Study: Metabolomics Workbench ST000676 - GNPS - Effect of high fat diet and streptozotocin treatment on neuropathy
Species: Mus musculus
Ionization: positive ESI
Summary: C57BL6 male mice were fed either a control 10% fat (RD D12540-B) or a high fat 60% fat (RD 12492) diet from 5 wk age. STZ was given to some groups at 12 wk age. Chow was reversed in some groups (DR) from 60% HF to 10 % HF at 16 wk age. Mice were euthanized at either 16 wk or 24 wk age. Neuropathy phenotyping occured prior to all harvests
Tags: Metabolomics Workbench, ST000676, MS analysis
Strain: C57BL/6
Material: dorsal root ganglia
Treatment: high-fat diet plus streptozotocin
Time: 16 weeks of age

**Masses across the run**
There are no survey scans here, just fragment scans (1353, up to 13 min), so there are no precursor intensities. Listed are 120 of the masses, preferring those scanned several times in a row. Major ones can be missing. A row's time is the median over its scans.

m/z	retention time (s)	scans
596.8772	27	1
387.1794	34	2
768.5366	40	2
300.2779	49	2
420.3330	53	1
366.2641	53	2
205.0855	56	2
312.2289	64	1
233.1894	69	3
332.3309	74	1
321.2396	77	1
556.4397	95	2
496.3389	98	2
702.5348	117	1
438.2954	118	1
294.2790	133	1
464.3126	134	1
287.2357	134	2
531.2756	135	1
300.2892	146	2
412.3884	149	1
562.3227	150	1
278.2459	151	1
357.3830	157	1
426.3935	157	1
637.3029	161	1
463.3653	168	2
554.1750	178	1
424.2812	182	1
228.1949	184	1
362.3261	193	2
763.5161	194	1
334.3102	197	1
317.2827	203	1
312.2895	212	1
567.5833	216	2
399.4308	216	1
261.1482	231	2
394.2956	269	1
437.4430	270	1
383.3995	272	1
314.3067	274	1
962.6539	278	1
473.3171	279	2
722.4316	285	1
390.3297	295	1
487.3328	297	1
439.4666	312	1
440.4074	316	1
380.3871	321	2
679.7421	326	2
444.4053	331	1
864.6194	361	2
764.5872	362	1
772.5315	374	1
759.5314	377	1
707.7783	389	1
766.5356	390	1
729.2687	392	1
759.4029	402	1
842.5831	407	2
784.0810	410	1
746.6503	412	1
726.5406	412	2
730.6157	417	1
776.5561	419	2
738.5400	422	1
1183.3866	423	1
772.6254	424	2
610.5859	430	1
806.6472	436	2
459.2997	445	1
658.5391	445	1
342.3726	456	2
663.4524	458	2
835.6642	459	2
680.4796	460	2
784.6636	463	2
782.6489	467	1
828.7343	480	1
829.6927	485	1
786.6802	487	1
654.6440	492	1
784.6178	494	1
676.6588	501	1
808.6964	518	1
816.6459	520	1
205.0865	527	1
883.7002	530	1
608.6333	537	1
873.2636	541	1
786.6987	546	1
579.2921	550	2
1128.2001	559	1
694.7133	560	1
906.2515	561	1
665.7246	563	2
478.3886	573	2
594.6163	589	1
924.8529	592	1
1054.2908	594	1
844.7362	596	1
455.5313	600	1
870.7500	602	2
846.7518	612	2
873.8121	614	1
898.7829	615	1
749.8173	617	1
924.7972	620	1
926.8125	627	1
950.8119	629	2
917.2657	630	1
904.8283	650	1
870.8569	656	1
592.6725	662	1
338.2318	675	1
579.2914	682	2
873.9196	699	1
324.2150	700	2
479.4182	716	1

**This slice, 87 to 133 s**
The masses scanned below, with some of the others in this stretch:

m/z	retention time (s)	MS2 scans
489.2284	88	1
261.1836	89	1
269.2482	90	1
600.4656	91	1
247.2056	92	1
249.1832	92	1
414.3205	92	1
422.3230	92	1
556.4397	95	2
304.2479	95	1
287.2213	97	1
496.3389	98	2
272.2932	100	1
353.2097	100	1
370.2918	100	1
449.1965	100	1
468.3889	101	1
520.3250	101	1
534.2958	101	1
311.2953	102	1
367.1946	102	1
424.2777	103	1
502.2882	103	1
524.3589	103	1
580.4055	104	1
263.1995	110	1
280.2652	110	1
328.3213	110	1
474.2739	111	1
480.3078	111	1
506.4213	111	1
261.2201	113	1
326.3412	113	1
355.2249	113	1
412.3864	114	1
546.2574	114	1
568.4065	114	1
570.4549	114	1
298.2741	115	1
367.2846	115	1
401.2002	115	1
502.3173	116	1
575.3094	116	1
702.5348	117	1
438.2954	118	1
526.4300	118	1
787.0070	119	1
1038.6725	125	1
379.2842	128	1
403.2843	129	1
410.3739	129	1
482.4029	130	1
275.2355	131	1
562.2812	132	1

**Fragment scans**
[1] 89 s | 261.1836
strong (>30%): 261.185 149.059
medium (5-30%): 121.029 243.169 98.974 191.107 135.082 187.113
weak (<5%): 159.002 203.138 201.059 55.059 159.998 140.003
Tentative formulas, best first: C17H25O2+ 0.89. Under C17H25O2+: fragment formulas: 191.107 C12H15O2+, 187.113 C13H15O+, 149.059 C9H9O2+, 121.029 C7H5O2+.

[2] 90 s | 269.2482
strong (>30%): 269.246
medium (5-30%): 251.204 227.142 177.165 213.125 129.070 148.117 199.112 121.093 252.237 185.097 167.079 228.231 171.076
Tentative composition C17H33O2+. This scan alone may not settle the call.

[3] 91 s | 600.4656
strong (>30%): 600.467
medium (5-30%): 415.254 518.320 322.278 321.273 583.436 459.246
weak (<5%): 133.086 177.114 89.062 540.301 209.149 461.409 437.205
Composition C30H66NO10+; not identified further. This scan alone may not settle the call.

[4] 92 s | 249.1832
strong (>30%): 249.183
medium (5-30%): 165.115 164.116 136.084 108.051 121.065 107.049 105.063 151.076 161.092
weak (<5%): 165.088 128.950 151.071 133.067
Tentative composition C16H25O2+. This scan alone may not settle the call.

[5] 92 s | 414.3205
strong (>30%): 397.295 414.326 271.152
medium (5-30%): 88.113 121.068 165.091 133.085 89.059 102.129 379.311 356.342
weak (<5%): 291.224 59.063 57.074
Tentative formulas, best first: C23H44NO5+ 0.90. Under C23H44NO5+: assigned ions: 397.295 C23H41O5+, 271.152 C14H23O5+, 165.091 C10H13O2+. Precursor loses NH3 to 397.295.

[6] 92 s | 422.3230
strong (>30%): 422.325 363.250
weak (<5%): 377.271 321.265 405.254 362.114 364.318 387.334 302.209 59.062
A weak lead: CAR 16:0, C23H45NO4, [M+Na]+.
Fragment ions: 363.250 C20H36NaO4+ (C3H9N lost); 422.325 C23H45NNaO4+ precursor

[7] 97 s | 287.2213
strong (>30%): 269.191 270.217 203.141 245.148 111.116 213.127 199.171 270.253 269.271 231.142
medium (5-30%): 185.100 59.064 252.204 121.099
Tentative composition C16H31O4+.

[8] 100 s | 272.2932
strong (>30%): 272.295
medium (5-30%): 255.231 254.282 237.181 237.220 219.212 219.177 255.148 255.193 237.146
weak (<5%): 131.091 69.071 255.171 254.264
Precursor loses H2O to 254.282.

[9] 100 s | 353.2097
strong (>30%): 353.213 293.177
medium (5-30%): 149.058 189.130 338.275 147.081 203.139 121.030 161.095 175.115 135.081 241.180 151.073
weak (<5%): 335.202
Tentative composition C23H29O3+. This scan alone may not settle the call.

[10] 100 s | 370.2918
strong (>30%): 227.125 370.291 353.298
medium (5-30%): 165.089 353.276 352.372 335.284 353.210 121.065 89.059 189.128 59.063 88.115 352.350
Small ions: 121.065 C8H9O+, 89.059 C4H9O2+.

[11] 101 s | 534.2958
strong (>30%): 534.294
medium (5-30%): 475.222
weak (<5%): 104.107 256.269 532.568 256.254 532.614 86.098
Likely formula C24H50NO7P ([M+K]+, ion C24H50KNO7P+).
Fragment ions: 104.107 C5H14NO+; 475.222 C21H41KO7P+ (C3H9N lost); 534.294 C24H50KNO7P+ precursor

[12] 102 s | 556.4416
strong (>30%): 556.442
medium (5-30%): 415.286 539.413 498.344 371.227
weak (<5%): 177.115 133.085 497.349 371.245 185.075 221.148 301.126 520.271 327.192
Composition C28H62NO9+; not identified further. This scan alone may not settle the call.

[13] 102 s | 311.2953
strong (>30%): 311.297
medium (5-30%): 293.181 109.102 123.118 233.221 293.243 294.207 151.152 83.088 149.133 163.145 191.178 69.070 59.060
Tentative composition C20H39O2+.

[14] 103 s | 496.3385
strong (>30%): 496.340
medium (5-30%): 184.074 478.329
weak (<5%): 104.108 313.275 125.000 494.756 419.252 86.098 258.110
Comes out with scan 11, and together they fit one molecule, C24H50NO7P, as [M+K]+ there and [M+H]+ here. [M+H]+ of LPC 16:0, C24H50NO7P (rule-based lipid annotation). Branching and the place of the chain on the backbone are not determined.
Fragment ions: 125.000 C2H6O4P+; 184.074 C5H15NO4P+; 313.275 C19H37O3+; 478.329 C24H49NO6P+ (H2O lost); 496.340 C24H51NO7P+ precursor

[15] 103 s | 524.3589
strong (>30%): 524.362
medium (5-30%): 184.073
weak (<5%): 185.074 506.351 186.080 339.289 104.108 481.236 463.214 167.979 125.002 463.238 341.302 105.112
Tentative composition C26H53NO7P+. What was isolated is the M+2 isotope of that ion.

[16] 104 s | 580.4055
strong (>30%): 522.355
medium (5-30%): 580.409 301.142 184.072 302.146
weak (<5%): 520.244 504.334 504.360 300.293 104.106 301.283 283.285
Unassigned.

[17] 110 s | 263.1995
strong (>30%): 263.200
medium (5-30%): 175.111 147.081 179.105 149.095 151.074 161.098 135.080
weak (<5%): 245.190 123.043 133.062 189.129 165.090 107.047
Likely formula C17H26O2 ([M+H]+, ion C17H27O2+).
Fragment ions: 123.043 C7H7O2+; 135.080 C9H11O+; 147.081 C10H11O+; 149.095 C10H13O+; 165.090 C10H13O2+ (C7H14 lost); 175.111 C12H15O+ (C5H12O lost); 179.105 C11H15O2+ (C6H12 lost); 245.190 C17H25O+ (H2O lost); 263.200 C17H27O2+ precursor

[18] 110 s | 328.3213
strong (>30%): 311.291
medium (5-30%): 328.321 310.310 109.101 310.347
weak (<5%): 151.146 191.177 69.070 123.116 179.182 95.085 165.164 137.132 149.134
Tentative composition C20H42NO2+. Another ion of the same compound would help confirm this.

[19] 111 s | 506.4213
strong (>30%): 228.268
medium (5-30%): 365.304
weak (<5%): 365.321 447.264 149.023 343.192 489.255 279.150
Tentative composition C31H56NO4+.
Fragment ions: 228.268 C15H34N+; 365.304 C23H41O3+

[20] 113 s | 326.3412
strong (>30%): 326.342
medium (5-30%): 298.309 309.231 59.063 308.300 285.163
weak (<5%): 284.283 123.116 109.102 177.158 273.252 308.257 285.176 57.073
Tentative composition C21H44NO+.

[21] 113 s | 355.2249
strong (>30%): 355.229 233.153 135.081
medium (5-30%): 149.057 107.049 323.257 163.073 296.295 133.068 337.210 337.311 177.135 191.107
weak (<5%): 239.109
Composition C23H31O3+; not identified further.
Fragment ions: 107.049 C7H7O+; 135.081 C9H11O+; 191.107 C12H15O2+; 233.153 C15H21O2+; 355.229 C23H31O3+ precursor
Candidates for C23H30O3 [M+H]+, with the chance of each: Melengestrol, C=C1CC2C3C=C(C)C4=CC(=O)CCC4(C)C3CCC2(C)C1(O)C(C)=O, p=0.27; other, p=0.73

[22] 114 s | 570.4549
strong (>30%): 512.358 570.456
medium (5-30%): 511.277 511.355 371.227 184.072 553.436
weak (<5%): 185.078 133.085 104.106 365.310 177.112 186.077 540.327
Likely formula C29H60O9 ([M+NH4]+, ion C29H64NO9+).

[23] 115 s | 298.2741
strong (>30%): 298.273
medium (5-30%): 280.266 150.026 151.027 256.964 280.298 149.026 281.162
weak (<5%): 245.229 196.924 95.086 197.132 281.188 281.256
Likely formula C18H35NO2 ([M+H]+, ion C18H36NO2+).

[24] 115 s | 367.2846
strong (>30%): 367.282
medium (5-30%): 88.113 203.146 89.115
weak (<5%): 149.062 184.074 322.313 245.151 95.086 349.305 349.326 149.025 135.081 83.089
Small ions: 95.086 C7H11+.

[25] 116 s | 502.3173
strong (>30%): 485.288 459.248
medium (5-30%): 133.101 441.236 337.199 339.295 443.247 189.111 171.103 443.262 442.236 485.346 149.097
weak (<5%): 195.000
Precursor loses C3H9N to 443.247. Small ions: 149.097 C10H13O+, 133.101 C10H13+.

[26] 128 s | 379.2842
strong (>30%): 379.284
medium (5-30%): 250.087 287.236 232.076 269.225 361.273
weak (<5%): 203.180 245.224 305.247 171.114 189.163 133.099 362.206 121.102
Composition C23H39O4+; not identified further.
Fragment ions: 121.102 C9H13+; 189.163 C14H21+; 203.180 C15H23+; 269.225 C20H29+; 287.236 C20H31O+ (C3H8O3 lost); 305.247 C20H33O2+ (C3H6O2 lost); 361.273 C23H37O3+ (H2O lost); 379.284 C23H39O4+ precursor

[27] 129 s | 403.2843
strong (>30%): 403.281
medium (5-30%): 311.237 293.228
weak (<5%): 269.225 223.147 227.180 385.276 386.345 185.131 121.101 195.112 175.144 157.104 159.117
Tentative composition C25H39O4+.
Fragment ions: 121.101 C9H13+; 159.117 C12H15+; 227.180 C17H23+; 269.225 C20H29+; 293.228 C22H29+; 311.237 C22H31O+ (C3H8O3 lost); 385.276 C25H37O3+ (H2O lost); 403.281 C25H39O4+ precursor

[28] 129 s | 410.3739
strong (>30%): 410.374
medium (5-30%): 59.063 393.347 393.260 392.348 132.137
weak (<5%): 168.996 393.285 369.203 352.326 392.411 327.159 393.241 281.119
Precursor loses NH3 to 393.347. Small ions: 132.137 C7H18NO+.

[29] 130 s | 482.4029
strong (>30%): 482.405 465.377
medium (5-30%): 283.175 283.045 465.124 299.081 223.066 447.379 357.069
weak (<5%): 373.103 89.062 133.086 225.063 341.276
Likely formula C25H52O7 ([M+NH4]+, ion C25H56NO7+). This scan alone may not settle the call.
Fragment ions: 283.175 C12H27O7+; 465.377 C25H53O7+ (NH3 lost); 482.405 C25H56NO7+ precursor
Candidates for C25H52O7 [M+NH4]+, with the chance of each: CCCCCCCCCCCCCOCCOCCOCCOCCOCCOCCO, p=0.23; CCCCCCCCCCCC(C)OCCOCCOCCOCCOCCOCCO (in silico), p=0.04; other, p=0.73

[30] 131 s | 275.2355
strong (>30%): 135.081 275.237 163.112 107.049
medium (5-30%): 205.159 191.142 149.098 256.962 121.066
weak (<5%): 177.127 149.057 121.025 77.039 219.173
Tentative formulas, best first: C19H31O+ 0.88. Under C19H31O+: assigned product ions: 205.159 C14H21O+, 191.142 C13H19O+, 177.127 C12H17O+, 163.112 C11H15O+, 135.081 C9H11O+, 107.049 C7H7O+.

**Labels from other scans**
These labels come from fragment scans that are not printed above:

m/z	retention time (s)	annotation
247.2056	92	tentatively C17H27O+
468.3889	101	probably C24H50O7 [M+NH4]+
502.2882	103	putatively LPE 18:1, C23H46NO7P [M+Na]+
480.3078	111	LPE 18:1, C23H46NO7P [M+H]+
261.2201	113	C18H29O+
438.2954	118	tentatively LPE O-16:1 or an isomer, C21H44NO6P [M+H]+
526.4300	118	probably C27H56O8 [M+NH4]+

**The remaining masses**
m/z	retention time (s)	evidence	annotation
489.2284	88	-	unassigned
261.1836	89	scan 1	unassigned
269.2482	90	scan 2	tentatively C17H33O2+
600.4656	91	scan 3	probably C30H66NO10+
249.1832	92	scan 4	tentatively C16H25O2+
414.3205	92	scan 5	unassigned
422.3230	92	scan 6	tentatively CAR 16:0, C23H45NO4 [M+Na]+
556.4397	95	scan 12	probably C28H62NO9+
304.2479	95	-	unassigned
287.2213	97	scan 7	tentatively C16H31O4+
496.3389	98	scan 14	LPC 16:0, C24H50NO7P [M+H]+
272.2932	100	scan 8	unassigned
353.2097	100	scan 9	tentatively C23H29O3+
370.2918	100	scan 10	unassigned
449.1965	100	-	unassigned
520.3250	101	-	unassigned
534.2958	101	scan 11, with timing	probably [M+K]+ of the molecule that gives 496.3389 (LPC 16:0)
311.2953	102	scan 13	tentatively C20H39O2+
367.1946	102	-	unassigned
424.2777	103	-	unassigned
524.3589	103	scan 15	perhaps an isotope peak of C26H53NO7P+
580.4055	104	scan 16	unassigned
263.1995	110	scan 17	probably C17H26O2 [M+H]+
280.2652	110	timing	probably [M+H-H2O]+ of the molecule that gives 298.2741 (C18H35NO2)
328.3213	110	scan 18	tentatively C20H42NO2+
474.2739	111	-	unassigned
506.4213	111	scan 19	tentatively C31H56NO4+
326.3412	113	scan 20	tentatively C21H44NO+
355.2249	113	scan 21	C23H31O3+
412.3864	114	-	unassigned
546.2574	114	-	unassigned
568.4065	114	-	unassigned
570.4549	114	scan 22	probably C29H60O9 [M+NH4]+
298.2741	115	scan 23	probably C18H35NO2 [M+H]+
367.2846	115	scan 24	unassigned
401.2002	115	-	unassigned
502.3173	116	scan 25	unassigned
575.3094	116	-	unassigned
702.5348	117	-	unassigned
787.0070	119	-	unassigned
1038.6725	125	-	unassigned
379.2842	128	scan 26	C23H39O4+
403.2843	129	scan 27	tentatively C25H39O4+
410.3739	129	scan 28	unassigned
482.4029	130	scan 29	probably C25H52O7 [M+NH4]+
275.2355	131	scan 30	unassigned
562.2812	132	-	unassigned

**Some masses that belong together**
- At 98 s, 2 masses probably come from one molecule, LPC 16:0 (C24H50NO7P): 496.3389 [M+H]+ and 534.2958 [M+K]+.
- At 115 s, 2 masses probably come from one molecule, C18H35NO2: 298.2741 [M+H]+ and 280.2652 [M+H-H2O]+.